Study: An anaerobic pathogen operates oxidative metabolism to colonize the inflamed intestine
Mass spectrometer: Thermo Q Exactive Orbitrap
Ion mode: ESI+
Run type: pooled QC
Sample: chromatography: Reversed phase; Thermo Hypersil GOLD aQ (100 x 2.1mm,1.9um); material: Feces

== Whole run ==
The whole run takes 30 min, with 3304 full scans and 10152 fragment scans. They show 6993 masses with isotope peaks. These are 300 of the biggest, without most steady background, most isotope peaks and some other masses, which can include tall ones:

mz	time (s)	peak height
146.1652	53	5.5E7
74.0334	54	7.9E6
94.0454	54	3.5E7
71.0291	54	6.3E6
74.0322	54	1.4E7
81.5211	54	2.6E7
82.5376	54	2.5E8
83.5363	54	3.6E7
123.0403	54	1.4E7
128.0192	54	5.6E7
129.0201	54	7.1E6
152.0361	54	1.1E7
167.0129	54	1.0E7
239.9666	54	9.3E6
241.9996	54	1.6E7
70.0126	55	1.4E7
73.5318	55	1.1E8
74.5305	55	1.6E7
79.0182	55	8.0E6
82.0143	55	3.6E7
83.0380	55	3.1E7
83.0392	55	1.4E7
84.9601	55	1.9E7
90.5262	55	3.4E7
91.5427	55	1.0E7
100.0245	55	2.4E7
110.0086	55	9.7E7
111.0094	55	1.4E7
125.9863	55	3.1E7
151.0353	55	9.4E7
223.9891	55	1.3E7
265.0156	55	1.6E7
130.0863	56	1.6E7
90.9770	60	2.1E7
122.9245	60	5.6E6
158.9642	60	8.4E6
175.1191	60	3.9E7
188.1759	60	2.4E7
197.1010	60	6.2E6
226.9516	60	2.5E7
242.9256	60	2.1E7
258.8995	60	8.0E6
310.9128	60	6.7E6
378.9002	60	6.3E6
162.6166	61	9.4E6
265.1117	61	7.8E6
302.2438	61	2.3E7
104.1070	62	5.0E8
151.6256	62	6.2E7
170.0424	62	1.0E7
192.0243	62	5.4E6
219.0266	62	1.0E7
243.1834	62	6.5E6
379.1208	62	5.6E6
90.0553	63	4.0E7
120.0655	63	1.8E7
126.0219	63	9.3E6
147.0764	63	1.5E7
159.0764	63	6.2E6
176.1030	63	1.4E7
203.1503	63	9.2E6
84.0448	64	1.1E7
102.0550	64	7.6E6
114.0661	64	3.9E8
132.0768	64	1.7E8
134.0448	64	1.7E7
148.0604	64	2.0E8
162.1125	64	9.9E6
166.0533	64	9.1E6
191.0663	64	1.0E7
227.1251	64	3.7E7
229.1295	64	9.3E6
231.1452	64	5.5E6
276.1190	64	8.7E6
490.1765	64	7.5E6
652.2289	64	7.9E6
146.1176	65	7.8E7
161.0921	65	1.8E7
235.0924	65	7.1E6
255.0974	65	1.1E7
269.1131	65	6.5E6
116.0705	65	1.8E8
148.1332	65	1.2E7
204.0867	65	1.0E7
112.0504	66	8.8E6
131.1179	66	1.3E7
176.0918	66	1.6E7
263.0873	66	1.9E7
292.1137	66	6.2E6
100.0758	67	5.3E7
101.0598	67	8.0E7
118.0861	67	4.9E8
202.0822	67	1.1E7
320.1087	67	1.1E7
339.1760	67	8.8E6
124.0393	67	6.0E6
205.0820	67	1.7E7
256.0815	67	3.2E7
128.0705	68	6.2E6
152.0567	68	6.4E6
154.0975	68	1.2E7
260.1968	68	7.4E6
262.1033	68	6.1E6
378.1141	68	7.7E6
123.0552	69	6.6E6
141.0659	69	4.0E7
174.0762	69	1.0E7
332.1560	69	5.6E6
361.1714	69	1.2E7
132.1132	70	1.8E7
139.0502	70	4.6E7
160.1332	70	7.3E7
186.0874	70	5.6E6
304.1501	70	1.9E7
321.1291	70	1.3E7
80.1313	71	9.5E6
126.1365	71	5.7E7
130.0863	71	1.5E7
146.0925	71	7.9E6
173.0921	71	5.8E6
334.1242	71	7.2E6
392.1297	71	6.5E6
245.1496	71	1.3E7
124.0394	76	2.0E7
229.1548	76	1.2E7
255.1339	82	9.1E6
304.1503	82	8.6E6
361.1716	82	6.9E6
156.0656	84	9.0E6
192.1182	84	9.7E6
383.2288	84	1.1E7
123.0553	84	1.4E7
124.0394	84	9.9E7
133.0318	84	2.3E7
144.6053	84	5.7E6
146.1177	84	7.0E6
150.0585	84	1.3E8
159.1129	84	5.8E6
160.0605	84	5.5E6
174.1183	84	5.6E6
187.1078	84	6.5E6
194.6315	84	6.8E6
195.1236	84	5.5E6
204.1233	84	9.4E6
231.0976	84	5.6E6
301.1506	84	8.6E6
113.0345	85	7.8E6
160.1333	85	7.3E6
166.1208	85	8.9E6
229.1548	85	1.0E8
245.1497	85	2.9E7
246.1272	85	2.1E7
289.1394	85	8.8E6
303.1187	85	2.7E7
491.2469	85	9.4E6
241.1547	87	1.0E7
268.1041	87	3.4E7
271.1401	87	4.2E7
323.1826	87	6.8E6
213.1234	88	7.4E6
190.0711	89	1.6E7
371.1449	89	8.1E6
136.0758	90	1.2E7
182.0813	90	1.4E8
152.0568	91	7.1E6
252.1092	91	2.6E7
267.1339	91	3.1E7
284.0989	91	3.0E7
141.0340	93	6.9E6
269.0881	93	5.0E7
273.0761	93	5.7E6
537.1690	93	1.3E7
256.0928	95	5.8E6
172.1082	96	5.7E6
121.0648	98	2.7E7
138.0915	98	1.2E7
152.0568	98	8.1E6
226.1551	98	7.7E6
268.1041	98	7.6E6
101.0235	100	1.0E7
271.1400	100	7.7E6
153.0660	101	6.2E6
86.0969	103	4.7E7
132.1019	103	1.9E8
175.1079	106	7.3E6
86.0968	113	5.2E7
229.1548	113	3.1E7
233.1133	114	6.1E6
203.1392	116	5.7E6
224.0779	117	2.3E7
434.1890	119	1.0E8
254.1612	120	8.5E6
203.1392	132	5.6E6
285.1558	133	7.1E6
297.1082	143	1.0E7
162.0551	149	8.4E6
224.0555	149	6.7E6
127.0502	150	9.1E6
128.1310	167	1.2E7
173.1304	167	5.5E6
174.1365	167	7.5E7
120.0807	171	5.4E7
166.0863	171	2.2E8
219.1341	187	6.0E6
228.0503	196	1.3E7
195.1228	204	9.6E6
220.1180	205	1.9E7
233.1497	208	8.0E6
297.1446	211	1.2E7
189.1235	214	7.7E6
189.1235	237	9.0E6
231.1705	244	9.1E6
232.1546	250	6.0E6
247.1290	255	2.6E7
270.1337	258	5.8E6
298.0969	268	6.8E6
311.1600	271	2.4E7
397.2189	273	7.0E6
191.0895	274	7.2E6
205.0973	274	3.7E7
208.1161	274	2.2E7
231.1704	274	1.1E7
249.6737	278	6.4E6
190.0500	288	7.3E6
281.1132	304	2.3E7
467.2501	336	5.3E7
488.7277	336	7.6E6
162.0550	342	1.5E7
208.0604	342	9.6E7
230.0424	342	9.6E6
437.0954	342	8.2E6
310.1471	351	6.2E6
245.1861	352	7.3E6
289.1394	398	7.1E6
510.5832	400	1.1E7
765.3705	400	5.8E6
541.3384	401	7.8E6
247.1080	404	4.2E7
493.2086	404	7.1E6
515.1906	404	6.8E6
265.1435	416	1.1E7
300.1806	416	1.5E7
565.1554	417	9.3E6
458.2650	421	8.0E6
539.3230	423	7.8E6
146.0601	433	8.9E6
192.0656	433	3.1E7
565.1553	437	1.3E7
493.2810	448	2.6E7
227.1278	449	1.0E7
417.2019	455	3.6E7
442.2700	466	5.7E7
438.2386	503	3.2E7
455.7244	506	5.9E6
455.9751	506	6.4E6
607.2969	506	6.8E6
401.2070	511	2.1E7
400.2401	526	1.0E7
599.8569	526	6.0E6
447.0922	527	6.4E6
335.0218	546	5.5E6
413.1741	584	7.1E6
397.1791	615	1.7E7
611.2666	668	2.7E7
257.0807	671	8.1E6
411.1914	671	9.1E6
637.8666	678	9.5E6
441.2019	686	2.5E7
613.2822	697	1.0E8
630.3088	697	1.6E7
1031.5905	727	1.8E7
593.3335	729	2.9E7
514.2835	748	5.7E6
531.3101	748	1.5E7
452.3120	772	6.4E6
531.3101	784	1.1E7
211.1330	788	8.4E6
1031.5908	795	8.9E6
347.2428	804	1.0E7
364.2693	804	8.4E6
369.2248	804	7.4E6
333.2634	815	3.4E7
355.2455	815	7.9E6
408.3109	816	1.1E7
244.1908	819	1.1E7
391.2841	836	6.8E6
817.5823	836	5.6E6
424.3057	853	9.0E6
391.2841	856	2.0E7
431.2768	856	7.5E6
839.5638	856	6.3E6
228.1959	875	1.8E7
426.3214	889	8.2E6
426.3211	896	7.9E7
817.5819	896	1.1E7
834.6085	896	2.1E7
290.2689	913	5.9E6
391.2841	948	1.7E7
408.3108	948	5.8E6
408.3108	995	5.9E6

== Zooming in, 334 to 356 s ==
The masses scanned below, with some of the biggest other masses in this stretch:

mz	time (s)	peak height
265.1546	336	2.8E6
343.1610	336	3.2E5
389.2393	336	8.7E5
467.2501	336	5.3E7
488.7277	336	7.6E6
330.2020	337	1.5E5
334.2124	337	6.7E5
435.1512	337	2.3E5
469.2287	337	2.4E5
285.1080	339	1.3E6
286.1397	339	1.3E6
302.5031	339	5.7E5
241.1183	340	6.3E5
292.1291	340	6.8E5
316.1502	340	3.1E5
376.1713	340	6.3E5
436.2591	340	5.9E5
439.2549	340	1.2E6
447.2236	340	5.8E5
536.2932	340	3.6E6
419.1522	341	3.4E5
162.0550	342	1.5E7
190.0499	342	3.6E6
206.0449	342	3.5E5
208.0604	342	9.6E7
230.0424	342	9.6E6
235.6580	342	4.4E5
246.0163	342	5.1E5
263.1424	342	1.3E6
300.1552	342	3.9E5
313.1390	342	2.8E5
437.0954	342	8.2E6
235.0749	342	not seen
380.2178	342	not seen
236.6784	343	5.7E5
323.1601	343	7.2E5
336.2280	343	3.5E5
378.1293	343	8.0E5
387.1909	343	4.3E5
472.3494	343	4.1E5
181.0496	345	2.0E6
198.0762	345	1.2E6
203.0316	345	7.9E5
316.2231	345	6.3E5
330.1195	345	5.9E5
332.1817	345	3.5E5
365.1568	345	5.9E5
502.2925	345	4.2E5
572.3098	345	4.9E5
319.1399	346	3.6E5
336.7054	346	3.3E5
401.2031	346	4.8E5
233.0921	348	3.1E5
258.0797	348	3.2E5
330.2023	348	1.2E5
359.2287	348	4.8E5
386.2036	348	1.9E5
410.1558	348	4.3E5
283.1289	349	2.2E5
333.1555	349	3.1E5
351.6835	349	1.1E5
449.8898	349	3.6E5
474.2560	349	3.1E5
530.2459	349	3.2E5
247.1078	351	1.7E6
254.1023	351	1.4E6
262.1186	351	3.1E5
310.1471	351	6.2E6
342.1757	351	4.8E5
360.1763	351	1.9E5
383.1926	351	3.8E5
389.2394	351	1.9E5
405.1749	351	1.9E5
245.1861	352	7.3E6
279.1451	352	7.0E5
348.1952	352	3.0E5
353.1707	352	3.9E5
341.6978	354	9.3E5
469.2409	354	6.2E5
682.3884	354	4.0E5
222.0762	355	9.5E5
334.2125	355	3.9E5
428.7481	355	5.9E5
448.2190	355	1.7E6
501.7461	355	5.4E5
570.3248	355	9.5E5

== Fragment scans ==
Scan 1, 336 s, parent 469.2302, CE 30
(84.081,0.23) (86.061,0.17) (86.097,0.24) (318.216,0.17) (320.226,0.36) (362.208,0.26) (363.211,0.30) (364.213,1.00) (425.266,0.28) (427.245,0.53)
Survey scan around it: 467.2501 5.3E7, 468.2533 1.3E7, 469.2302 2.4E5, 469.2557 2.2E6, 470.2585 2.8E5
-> Low-mass fragments fit 86.097 C5H12N+, 86.061 C4H8NO+, 84.081 C5H10N+. The spectrum may be mixed.

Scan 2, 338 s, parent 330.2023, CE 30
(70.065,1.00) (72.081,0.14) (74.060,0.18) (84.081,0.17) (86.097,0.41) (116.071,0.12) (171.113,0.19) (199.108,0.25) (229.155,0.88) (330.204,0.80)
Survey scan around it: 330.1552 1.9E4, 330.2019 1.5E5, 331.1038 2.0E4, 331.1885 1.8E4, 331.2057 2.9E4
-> Likely formula C15H27N3O5 ([M+H]+, ion C15H28N3O5+). Likely class: Carboxylic acids and derivatives.
Ranked candidates for C15H27N3O5 [M+H]+: Thr-Ile-Pro, CCC(C)C(NC(=O)C(N)C(C)O)C(=O)N1CCCC1C(=O)O 0.18 | Thr-Pro-Ile, CCC(C)C(NC(=O)C1CCCN1C(=O)C(N)C(C)O)C(=O)O 0.04 | something else 0.78
Peak formulas, by exact mass: 330.204: precursor | 229.155: C11H21N2O3+ (C4H7NO2 lost) | 199.108: C9H15N2O3+ (C6H13NO2 lost) | 171.113: C8H15N2O2+ (C7H13NO3 lost) | 116.071: C5H10NO2+ | 86.097: C5H12N+ | 84.081: C5H10N+ | 74.060: C3H8NO+ | 72.081: C4H10N+ | 70.065: C4H8N+

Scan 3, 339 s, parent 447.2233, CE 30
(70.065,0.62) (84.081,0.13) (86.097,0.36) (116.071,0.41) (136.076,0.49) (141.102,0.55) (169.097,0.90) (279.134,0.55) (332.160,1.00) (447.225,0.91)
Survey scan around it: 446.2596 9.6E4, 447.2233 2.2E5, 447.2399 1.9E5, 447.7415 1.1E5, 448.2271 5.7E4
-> Likely formula C22H30N4O6 ([M+H]+, ion C22H31N4O6+). The spectrum may be mixed.
Ranked candidates for C22H30N4O6 [M+H]+: CC(NC(=O)C1CCCN1)C(=O)NC(Cc1ccc(O)cc1)C(=O)N1CCCC1C(=O)O (in silico) 0.08 | CC(N)C(=O)N1CCCC1C(=O)NC(Cc1ccc(O)cc1)C(=O)N1CCCC1C(=O)O (in silico) 0.07 | something else 0.85
Peak formulas, by exact mass: 447.225: precursor | 332.160: C17H22N3O4+ (C5H9NO2 lost) | 279.134: C14H19N2O4+ (C8H12N2O2 lost) | 169.097: C8H13N2O2+ | 141.102: C7H13N2O+ | 136.076: C8H10NO+ | 116.071: C5H10NO2+ | 86.097: C5H12N+ | 84.081: C5H10N+ | 70.065: C4H8N+

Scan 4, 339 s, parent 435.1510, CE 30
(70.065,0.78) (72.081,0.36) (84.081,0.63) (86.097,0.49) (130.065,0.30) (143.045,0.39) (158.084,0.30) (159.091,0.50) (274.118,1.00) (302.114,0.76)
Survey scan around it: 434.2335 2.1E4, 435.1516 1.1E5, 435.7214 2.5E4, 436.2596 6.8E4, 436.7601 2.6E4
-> [M+H]+ of C19H22N4O8; a weak lead is NC(CC(=O)O)C(=O)NC(Cc1c[nH]c2ccccc12)C(=O)NC(CC(=O)O)C(=O)O or something close to it. Likely class: Polypeptides. This scan alone may not settle the call.
Peak formulas, by exact mass: 302.114: C15H16N3O4+ (C4H7NO4 lost) | 274.118: C14H16N3O3+ (C5H7NO5 lost) | 159.091: C10H11N2+ | 158.084: C10H10N2+• | 143.045: C5H7N2O3+ | 130.065: C9H8N+ | 86.097: C5H12N+ | 84.081: C5H10N+ | 72.081: C4H10N+ | 70.065: C4H8N+

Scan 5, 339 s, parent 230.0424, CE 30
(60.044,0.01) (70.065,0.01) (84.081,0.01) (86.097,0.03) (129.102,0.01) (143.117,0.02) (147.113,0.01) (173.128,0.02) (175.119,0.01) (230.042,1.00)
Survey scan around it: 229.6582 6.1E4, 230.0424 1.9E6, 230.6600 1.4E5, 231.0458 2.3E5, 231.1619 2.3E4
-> The ion is C10H9NNaO4+. Another ion of the same compound would help confirm this.

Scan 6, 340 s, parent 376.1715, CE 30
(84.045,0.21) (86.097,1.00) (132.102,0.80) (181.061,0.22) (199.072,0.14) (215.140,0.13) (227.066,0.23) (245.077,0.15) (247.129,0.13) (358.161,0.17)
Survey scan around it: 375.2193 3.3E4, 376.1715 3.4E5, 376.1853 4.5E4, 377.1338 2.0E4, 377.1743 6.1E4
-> [M+H]+ of C15H25N3O8; a weak lead is Glu-Asp-Ile, CCC(C)C(NC(=O)C(CC(=O)O)NC(=O)C(N)CCC(=O)O)C(=O)O or something close to it. Likely class: Polypeptides.
Ranked candidates for C15H25N3O8 [M+H]+: Glu-Asp-Ile, CCC(C)C(NC(=O)C(CC(=O)O)NC(=O)C(N)CCC(=O)O)C(=O)O 0.28 | Glu-Asp-Leu, CC(C)CC(NC(=O)C(CC(=O)O)NC(=O)C(N)CCC(=O)O)C(=O)O 0.05 | something else 0.67
Peak formulas, by exact mass: 358.161: C15H24N3O7+ (H2O lost) | 247.129: C10H19N2O5+ (C5H7NO3 lost) | 245.077: C9H13N2O6+ (C6H13NO2 lost) | 227.066: C9H11N2O5+ (C6H15NO3 lost) | 215.140: C10H19N2O3+ (C5H7NO5 lost) | 199.072: C8H11N2O4+ (C7H15NO4 lost) | 181.061: C8H9N2O3+ (C7H17NO5 lost) | 132.102: C6H14NO2+ | 86.097: C5H12N+ | 84.045: C4H6NO+

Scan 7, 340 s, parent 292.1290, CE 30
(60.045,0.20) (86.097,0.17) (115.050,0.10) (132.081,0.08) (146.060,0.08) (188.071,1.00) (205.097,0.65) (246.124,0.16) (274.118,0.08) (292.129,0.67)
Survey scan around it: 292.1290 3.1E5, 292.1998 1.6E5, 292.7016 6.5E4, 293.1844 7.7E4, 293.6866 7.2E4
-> [M+H]+ of C14H17N3O4; probably NC(CO)C(=O)NC(Cc1c[nH]c2ccccc12)C(=O)O or a near isomer.
Peak formulas, by exact mass: 292.129: precursor | 274.118: C14H16N3O3+ (H2O lost) | 246.124: C13H16N3O2+ (CH2O2 lost) | 205.097: C11H13N2O2+ (C3H5NO2 lost) | 188.071: C11H10NO2+ (C3H8N2O2 lost) | 146.060: C9H8NO+ (C5H10N2O3 lost) | 132.081: C9H10N+ (C5H8N2O4 lost) | 115.050: C4H7N2O2+ (C10H11NO2 lost) | 86.097: C5H12N+ | 60.045: C2H6NO+

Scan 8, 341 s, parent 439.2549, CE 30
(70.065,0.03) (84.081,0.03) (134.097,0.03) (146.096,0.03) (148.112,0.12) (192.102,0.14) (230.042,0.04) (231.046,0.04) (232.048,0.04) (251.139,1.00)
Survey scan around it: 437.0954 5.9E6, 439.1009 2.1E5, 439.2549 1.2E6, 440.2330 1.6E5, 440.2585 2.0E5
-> Candidate ion formulas, none certain: C21H35N4O6+ 0.55. The first would be C21H34N4O6 as [M+H]+. If C21H35N4O6+: assigned ions: 251.139 C13H19N2O3+, 192.102 C11H14NO2+, 148.112 C10H14N+.

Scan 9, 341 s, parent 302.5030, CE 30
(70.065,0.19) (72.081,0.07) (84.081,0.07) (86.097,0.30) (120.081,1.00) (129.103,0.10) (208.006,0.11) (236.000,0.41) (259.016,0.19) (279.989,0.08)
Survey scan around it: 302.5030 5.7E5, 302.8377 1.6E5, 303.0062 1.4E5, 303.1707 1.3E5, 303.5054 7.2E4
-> Low-mass fragments fit 86.097 C5H12N+, 84.081 C5H10N+, 72.081 C4H10N+, 70.065 C4H8N+.

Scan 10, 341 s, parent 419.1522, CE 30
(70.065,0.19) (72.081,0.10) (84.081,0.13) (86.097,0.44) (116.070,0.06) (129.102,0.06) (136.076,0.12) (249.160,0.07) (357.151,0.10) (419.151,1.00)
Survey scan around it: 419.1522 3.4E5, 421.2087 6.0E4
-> Low-mass fragments fit 136.076 C8H10NO+, 86.097 C5H12N+, 84.081 C5H10N+, 72.081 C4H10N+, 70.065 C4H8N+.

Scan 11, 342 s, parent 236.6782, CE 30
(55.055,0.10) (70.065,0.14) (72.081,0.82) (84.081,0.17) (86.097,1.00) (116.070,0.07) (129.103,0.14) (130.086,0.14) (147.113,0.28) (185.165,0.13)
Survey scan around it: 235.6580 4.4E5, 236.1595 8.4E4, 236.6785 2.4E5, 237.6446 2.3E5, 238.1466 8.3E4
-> Unknown.

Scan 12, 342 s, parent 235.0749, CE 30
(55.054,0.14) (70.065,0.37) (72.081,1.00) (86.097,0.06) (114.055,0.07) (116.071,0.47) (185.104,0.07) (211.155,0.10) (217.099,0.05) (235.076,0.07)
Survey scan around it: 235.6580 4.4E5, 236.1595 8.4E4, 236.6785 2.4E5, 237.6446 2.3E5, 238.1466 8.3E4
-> Candidate ion formulas, none certain: C8H15N2O4S+ 0.78. The first would be C8H14N2O4S as [M+H]+. If C8H15N2O4S+: fragments: 116.071 C5H10NO2+, 114.055 C5H8NO2+, 86.097 C5H12N+, 72.081 C4H10N+, 70.065 C4H8N+, 55.054 C4H7+.

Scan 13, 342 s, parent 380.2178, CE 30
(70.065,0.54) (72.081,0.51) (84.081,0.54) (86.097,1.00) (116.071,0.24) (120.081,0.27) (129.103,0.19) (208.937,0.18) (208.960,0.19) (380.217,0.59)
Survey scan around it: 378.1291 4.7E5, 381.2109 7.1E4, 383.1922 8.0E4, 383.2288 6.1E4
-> [M+H]+ of C19H29N3O5; a weak lead is Val-Val-Tyr, CC(C)C(N)C(=O)NC(C(=O)NC(Cc1ccc(O)cc1)C(=O)O)C(C)C or something close to it. This scan alone may not settle the call.
Peak formulas, by exact mass: 380.217: precursor | 129.103: C6H13N2O+ | 120.081: C8H10N+ | 116.071: C5H10NO2+ | 86.097: C5H12N+ | 84.081: C5H10N+ | 72.081: C4H10N+ | 70.065: C4H8N+

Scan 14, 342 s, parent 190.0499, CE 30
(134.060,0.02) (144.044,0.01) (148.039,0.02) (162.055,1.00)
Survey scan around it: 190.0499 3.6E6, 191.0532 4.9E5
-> Likely formula C10H7NO3 ([M+H]+, ion C10H8NO3+).
Ranked candidates for C10H7NO3 [M+H]+: Kynurenic acid, O=C(O)c1cc(=O)c2ccccc2[nH]1 0.36 | 8-hydroxy-2-quinolinecarboxylic acid, O=C(O)c1ccc2cccc(O)c2n1 0.11 | something else 0.53
Peak formulas, by exact mass: 162.055: C9H8NO2+ (CO lost)

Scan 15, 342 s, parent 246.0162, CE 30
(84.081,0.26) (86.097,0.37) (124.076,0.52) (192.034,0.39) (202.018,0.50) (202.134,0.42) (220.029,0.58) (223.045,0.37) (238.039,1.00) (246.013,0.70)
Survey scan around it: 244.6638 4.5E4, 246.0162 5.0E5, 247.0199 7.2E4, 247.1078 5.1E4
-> Elutes with scan 5, and together they fit one molecule, C10H9NO4, as [M+Na]+ there and [M+K]+ here. From this scan alone: No confident match or formula.

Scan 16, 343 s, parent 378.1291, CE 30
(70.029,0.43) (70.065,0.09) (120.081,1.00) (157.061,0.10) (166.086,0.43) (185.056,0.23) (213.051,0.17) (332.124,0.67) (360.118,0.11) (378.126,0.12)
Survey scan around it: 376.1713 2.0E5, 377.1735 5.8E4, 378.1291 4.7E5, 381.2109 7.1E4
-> [M+H-H2O]+ of C17H21N3O8; a weak lead is Asp-Asp-Phe, NC(CC(=O)O)C(=O)NC(CC(=O)O)C(=O)NC(Cc1ccccc1)C(=O)O or something close to it.
Ranked candidates for C17H21N3O8 [M+H-H2O]+: Asp-Asp-Phe, NC(CC(=O)O)C(=O)NC(CC(=O)O)C(=O)NC(Cc1ccccc1)C(=O)O 0.33 | something else 0.67
Peak formulas, by exact mass: 378.126: precursor | 332.124: C16H18N3O5+ (CH2O2 lost) | 213.051: C8H9N2O5+ (C9H11NO2 lost) | 185.056: C7H9N2O4+ (C10H11NO3 lost) | 166.086: C9H12NO2+ | 157.061: C6H9N2O3+ | 120.081: C8H10N+ | 70.065: C4H8N+ | 70.029: C3H4NO+

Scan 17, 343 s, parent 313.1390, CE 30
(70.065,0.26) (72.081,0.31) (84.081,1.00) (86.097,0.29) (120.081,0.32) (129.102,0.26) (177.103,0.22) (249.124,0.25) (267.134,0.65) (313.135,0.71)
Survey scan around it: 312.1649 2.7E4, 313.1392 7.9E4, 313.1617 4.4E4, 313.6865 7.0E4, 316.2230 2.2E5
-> Losses from the precursor: CH2O2 to 267.134. Candidate ion formulas, none certain: C14H21N2O6+ 0.82. The first would be C14H20N2O6 as [M+H]+. If C14H21N2O6+: fragment formulas: 267.134 C13H19N2O4+, 249.124 C13H17N2O3+, 177.103 C10H13N2O+, 129.102 C6H13N2O+, 120.081 C8H10N+, 86.097 C5H12N+, 84.081 C5H10N+, 72.081 C4H10N+, 70.065 C4H8N+. The spectrum may be mixed.

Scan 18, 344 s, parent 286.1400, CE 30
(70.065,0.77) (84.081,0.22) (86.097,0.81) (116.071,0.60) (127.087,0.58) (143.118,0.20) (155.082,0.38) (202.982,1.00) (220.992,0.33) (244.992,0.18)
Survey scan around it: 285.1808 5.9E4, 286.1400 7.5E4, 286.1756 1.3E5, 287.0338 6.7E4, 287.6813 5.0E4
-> Likely formula C12H19N3O5 ([M+H]+, ion C12H20N3O5+). This scan alone may not settle the call. The spectrum may be mixed.
Ranked candidates for C12H19N3O5 [M+H]+: CC(C)CC(NC(=O)CCC1NC(=O)NC1=O)C(=O)O 0.23 | something else 0.77
Peak formulas, by exact mass: 155.082: C7H11N2O2+ (C5H9NO3 lost) | 143.118: C7H15N2O+ (C5H5NO4 lost) | 127.087: C6H11N2O+ (C6H9NO4 lost) | 116.071: C5H10NO2+ (C7H10N2O3 lost) | 86.097: C5H12N+ | 84.081: C5H10N+ | 70.065: C4H8N+

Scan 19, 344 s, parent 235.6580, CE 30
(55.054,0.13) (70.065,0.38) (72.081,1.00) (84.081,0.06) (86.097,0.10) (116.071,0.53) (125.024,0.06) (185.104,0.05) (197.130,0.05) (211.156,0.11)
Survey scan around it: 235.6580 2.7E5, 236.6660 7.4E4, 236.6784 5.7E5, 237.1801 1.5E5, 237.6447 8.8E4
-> Unknown.

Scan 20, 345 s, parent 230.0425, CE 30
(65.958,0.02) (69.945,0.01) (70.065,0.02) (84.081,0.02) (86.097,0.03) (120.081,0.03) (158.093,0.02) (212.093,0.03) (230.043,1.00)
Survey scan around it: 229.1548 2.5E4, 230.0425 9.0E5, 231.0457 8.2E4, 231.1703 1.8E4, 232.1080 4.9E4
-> The ion is C10H9NNaO4+. Another ion of the same compound would help confirm this.

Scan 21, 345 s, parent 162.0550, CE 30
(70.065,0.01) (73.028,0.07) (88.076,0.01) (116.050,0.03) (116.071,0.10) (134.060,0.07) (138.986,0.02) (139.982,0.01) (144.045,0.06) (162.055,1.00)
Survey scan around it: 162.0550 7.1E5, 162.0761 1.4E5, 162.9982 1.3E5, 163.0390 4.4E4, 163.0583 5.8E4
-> Likely formula C9H7NO2 ([M+H]+, ion C9H8NO2+).
Ranked candidates for C9H7NO2 [M+H]+: 2,4-Quinolinediol, Oc1cc(O)c2ccccc2n1 0.23 | Quinoline-4,8-diol, Oc1ccnc2c(O)cccc12 0.07 | 2,8-Quinolinediol, O=c1ccc2cccc(O)c2[nH]1 0.06 | something else 0.64
Peak formulas, by exact mass: 162.055: precursor | 144.045: C9H6NO+ (H2O lost) | 134.060: C8H8NO+ (CO lost) | 116.050: C8H6N+ (CH2O2 lost) | 73.028: C3H5O2+ (C6H3N lost)

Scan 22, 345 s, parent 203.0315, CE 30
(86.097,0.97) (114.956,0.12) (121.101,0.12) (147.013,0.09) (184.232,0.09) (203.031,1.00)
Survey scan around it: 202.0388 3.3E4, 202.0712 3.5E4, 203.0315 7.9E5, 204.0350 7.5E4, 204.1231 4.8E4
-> Not annotated.

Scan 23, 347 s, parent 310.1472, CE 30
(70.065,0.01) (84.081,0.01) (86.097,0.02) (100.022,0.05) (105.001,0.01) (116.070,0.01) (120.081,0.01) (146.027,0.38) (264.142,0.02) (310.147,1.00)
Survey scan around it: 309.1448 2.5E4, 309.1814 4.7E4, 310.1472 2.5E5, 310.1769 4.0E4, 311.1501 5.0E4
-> Likely formula C16H23NO3S ([M+H]+, ion C16H24NO3S+). This scan alone may not settle the call.
Ranked candidates for C16H23NO3S [M+H]+: CCC(C)(C)c1ccc(OCC2NC(C(=O)O)CS2)cc1 0.15 | Cc1ccc(C(C)(C)C)c(OCC2NC(C(=O)O)CS2)c1 0.04 | something else 0.81
Peak formulas, by exact mass: 310.147: precursor | 146.027: C5H8NO2S+ (C11H16O lost) | 100.022: C4H6NS+ | 86.097: C5H12N+

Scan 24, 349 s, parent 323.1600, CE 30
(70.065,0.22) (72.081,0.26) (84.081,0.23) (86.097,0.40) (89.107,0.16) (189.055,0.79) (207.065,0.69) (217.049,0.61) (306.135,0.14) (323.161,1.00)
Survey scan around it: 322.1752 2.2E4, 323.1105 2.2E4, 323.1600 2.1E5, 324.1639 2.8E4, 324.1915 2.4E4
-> Likely formula C16H22N2O5 ([M+H]+, ion C16H23N2O5+).
Peak formulas, by exact mass: 323.161: precursor | 306.135: C16H20NO5+ (NH3 lost) | 207.065: C11H11O4+ (C5H12N2O lost) | 189.055: C11H9O3+ (C5H14N2O2 lost) | 89.107: C4H13N2+ | 86.097: C5H12N+ | 84.081: C5H10N+ | 72.081: C4H10N+ | 70.065: C4H8N+

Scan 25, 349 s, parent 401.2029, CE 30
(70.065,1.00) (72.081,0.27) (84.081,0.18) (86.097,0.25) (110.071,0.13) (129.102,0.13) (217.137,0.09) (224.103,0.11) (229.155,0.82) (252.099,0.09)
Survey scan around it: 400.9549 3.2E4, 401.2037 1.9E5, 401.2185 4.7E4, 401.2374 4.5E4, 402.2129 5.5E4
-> Likely formula C17H28N4O7 ([M+H]+, ion C17H29N4O7+). Likely class: Polypeptides.
Ranked candidates for C17H28N4O7 [M+H]+: CCC(C)C(NC(=O)C1CCCN1C(=O)CNC(=O)C(N)CC(=O)O)C(=O)O (in silico) 0.09 | CC(C)CC(NC(=O)C1CCCN1C(=O)CNC(=O)C(N)CC(=O)O)C(=O)O (in silico) 0.04 | something else 0.87
Peak formulas, by exact mass: 252.099: C11H14N3O4+ (C6H15NO3 lost) | 229.155: C11H21N2O3+ (C6H8N2O4 lost) | 224.103: C10H14N3O3+ (C7H15NO4 lost) | 129.102: C6H13N2O+ | 110.071: C5H8N3+ | 86.097: C5H12N+ | 84.081: C5H10N+ | 72.081: C4H10N+ | 70.065: C4H8N+

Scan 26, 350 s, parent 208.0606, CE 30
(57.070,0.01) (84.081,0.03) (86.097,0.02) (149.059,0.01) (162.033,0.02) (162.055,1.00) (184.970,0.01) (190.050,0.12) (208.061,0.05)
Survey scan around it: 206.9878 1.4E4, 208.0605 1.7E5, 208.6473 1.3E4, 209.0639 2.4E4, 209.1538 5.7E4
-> Comes out with scan 5, and the two masses fit one molecule, C10H9NO4, as [M+Na]+ there and [M+H]+ here. That would make the ion C10H10NO4+.
Peak formulas, by exact mass: 208.061: precursor | 190.050: C10H8NO3+ (H2O lost) | 162.055: C9H8NO2+ (CH2O2 lost)

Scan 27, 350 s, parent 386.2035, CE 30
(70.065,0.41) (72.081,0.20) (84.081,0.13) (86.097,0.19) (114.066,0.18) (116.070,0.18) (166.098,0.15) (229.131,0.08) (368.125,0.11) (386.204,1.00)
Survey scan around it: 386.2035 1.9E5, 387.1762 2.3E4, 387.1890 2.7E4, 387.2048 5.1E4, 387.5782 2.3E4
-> Tentative composition C16H28N5O6+. Likely class: Carboxylic acids and derivatives.
Peak formulas, by exact mass: 386.204: precursor | 229.131: C9H17N4O3+ (C7H11NO3 lost) | 166.098: C8H12N3O+ | 116.070: C5H10NO2+ | 114.066: C4H8N3O+ | 86.097: C5H12N+ | 84.081: C5H10N+ | 72.081: C4H10N+ | 70.065: C4H8N+

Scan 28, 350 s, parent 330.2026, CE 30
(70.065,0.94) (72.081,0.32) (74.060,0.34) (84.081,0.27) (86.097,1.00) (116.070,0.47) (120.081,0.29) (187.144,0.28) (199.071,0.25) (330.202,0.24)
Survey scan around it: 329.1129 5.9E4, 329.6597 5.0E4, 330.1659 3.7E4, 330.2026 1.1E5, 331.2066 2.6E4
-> Likely formula C15H27N3O5 ([M+H]+, ion C15H28N3O5+). Likely class: Carboxylic acids and derivatives. The spectrum may be mixed.
Ranked candidates for C15H27N3O5 [M+H]+: Thr-Ile-Pro, CCC(C)C(NC(=O)C(N)C(C)O)C(=O)N1CCCC1C(=O)O 0.18 | Thr-Pro-Ile, CCC(C)C(NC(=O)C1CCCN1C(=O)C(N)C(C)O)C(=O)O 0.04 | something else 0.78
Peak formulas, by exact mass: 330.202: precursor | 199.071: C8H11N2O4+ (C7H17NO lost) | 187.144: C9H19N2O2+ (C6H9NO3 lost) | 120.081: C8H10N+ | 116.070: C5H10NO2+ | 86.097: C5H12N+ | 84.081: C5H10N+ | 74.060: C3H8NO+ | 72.081: C4H10N+ | 70.065: C4H8N+

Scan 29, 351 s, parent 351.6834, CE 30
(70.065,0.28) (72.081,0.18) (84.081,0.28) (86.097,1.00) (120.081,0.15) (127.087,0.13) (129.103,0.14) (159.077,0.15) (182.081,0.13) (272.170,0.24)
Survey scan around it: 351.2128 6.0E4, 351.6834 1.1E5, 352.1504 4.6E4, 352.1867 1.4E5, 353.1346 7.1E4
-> Low-mass fragments fit 129.103 C6H13N2O+, 127.087 C6H11N2O+, 120.081 C8H10N+, 86.097 C5H12N+, 84.081 C5H10N+, 72.081 C4H10N+, 70.065 C4H8N+. The spectrum may be mixed.

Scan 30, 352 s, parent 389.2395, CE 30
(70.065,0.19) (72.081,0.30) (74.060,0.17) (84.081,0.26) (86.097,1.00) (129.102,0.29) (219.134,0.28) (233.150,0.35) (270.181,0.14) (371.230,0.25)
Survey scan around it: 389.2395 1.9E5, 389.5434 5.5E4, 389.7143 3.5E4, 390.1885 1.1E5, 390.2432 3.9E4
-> Likely formula C17H32N4O6 ([M+H]+, ion C17H33N4O6+). Likely class: Polypeptides.
Peak formulas, by exact mass: 371.230: C17H31N4O5+ (H2O lost) | 270.181: C13H24N3O3+ (C4H9NO3 lost) | 233.150: C10H21N2O4+ (C7H12N2O2 lost) | 219.134: C9H19N2O4+ (C8H14N2O2 lost) | 129.102: C6H13N2O+ | 86.097: C5H12N+ | 84.081: C5H10N+ | 74.060: C3H8NO+ | 72.081: C4H10N+ | 70.065: C4H8N+

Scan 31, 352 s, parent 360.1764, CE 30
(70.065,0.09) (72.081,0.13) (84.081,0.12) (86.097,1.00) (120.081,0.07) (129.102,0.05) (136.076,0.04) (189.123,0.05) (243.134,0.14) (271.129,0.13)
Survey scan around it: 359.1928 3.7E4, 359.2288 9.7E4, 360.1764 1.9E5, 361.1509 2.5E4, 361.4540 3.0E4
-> Tentative composition C15H26N3O7+. This spectrum alone may not be enough to confirm it.
Peak formulas, by exact mass: 271.129: C12H19N2O5+ (C3H7NO2 lost) | 243.134: C11H19N2O4+ (C4H7NO3 lost) | 189.123: C8H17N2O3+ (C7H9NO4 lost) | 136.076: C8H10NO+ | 129.102: C6H13N2O+ | 120.081: C8H10N+ | 86.097: C5H12N+ | 84.081: C5H10N+ | 72.081: C4H10N+ | 70.065: C4H8N+

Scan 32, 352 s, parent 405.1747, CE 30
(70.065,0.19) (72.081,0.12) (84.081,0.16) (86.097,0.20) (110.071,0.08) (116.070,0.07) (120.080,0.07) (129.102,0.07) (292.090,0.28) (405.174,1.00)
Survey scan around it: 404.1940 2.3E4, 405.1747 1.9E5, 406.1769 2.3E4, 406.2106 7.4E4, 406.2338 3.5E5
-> Low-mass fragments fit 129.102 C6H13N2O+, 120.080 C8H10N+, 116.070 C5H10NO2+, 110.071 C5H8N3+, 86.097 C5H12N+, 84.081 C5H10N+, 72.081 C4H10N+, 70.065 C4H8N+.

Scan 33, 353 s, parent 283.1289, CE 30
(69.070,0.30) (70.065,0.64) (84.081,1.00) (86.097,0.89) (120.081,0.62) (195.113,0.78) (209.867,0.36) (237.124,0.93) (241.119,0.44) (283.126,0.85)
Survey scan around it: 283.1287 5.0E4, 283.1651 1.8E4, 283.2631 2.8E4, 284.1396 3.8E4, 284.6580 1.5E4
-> Losses from the precursor: C2H2O to 241.119, CH2O2 to 237.124. Low-mass fragments fit 120.081 C8H10N+, 86.097 C5H12N+, 84.081 C5H10N+, 70.065 C4H8N+, 69.070 C5H9+.

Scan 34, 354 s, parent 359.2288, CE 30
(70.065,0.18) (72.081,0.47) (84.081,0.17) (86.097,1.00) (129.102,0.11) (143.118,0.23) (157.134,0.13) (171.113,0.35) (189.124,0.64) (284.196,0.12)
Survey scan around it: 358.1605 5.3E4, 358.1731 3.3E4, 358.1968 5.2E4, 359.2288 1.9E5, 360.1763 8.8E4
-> Likely formula C16H30N4O5 ([M+H]+, ion C16H31N4O5+). Likely class: Polypeptides.
Peak formulas, by exact mass: 284.196: C14H26N3O3+ (C2H5NO2 lost) | 189.124: C8H17N2O3+ (C8H14N2O2 lost) | 171.113: C8H15N2O2+ (C8H16N2O3 lost) | 157.134: C8H17N2O+ | 143.118: C7H15N2O+ | 129.102: C6H13N2O+ | 86.097: C5H12N+ | 84.081: C5H10N+ | 72.081: C4H10N+ | 70.065: C4H8N+

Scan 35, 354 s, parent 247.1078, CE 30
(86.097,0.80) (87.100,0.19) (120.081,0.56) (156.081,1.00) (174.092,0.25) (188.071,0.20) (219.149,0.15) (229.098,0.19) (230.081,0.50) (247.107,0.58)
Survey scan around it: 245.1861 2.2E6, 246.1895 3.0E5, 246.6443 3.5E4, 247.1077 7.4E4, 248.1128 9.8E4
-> Losses from the precursor: NH3 to 230.081. Low-mass fragments fit 156.081 C11H10N+, 120.081 C8H10N+. The spectrum may be mixed.

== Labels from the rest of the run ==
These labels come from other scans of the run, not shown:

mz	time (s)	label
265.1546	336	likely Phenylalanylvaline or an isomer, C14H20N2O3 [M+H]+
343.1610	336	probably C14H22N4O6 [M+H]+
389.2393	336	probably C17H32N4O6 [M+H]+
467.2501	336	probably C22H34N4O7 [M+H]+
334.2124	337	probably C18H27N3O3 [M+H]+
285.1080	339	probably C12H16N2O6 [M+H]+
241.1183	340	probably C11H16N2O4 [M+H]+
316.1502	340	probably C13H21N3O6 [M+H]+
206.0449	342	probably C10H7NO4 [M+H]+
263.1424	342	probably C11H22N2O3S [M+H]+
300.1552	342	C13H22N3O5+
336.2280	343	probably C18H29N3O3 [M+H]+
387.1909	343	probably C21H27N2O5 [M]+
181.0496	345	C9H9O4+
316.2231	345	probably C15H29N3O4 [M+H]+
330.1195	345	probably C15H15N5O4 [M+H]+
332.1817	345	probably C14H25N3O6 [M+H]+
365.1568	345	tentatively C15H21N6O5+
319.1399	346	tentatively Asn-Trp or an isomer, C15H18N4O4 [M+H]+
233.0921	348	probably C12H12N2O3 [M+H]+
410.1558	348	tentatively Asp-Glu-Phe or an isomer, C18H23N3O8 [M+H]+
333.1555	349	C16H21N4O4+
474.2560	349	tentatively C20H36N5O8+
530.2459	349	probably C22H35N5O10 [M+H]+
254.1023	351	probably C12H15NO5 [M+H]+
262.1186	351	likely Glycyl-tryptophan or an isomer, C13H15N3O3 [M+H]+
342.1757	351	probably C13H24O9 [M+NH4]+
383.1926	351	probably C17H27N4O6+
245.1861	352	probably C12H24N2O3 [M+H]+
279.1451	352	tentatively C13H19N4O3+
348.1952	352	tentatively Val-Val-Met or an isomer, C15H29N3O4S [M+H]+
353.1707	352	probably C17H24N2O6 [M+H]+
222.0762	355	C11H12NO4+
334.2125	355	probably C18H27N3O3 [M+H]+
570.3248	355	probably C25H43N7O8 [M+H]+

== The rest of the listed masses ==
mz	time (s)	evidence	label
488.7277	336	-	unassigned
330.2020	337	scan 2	probably C15H27N3O5 [M+H]+
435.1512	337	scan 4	tentatively NC(CC(=O)O)C(=O)NC(Cc1c[nH]c2ccccc12)C(=O)NC(CC(=O)O)C(=O)O or an isomer, C19H22N4O8 [M+H]+
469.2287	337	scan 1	unassigned
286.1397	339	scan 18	probably C12H19N3O5 [M+H]+ (the spectrum may be mixed)
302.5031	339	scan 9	unassigned
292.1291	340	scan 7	likely NC(CO)C(=O)NC(Cc1c[nH]c2ccccc12)C(=O)O or an isomer, C14H17N3O4 [M+H]+
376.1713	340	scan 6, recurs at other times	tentatively Glu-Asp-Ile or an isomer, C15H25N3O8 [M+H]+ (perhaps background, or a peak's tail)
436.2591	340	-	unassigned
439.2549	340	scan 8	unassigned
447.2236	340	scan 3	probably C22H30N4O6 [M+H]+ (the spectrum may be mixed)
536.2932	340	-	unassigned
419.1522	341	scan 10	unassigned
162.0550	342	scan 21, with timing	C9H8NO2+, probably an in-source fragment of the molecule that gives 208.0604 (C10H9NO4)
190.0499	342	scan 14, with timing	probably [M+H-H2O]+ of the molecule that gives 208.0604 (C10H9NO4)
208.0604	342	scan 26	probably C10H9NO4 [M+H]+
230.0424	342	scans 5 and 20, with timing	probably [M+Na]+ of the molecule that gives 208.0604 (C10H9NO4)
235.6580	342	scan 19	unassigned
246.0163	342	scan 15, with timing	probably [M+K]+ of the molecule that gives 208.0604 (C10H9NO4)
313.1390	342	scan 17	unassigned
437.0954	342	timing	probably [2M+Na]+ of the molecule that gives 208.0604 (C10H9NO4)
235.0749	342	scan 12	unassigned
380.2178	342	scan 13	tentatively Val-Val-Tyr or an isomer, C19H29N3O5 [M+H]+ (not in the survey scan, so doubtful)
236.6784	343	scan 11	unassigned
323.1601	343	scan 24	probably C16H22N2O5 [M+H]+
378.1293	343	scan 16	tentatively Asp-Asp-Phe or an isomer, C17H21N3O8 [M+H-H2O]+
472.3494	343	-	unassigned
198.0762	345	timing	probably [M+NH4]+ of the molecule that gives 181.0496 (C9H8O4)
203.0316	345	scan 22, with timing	probably [M+Na]+ of the molecule that gives 181.0496 (C9H8O4)
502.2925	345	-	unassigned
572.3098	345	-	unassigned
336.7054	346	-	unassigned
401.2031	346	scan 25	probably C17H28N4O7 [M+H]+
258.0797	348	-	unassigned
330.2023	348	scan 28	probably C15H27N3O5 [M+H]+ (the spectrum may be mixed)
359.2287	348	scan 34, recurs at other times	probably C16H30N4O5 [M+H]+ (perhaps background, or a peak's tail)
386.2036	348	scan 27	tentatively C16H28N5O6+
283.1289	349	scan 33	unassigned
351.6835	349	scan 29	unassigned
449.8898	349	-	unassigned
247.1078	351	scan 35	unassigned
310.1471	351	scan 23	probably C16H23NO3S [M+H]+
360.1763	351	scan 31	tentatively C15H26N3O7+
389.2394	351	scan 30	probably C17H32N4O6 [M+H]+
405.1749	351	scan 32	unassigned
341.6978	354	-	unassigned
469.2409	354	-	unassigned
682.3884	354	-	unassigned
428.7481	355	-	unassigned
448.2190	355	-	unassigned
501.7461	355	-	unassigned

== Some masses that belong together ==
- At 342 s, 6 masses probably come from one molecule, C10H9NO4: 208.0604 [M+H]+, 230.0424 [M+Na]+, 246.0163 [M+K]+, 190.0499 [M+H-H2O]+, 437.0954 [2M+Na]+ and 162.0550 fragment.
- At 345 s, 3 masses probably come from one molecule, C9H8O4: 181.0496 [M+H]+, 203.0316 [M+Na]+ and 198.0762 [M+NH4]+.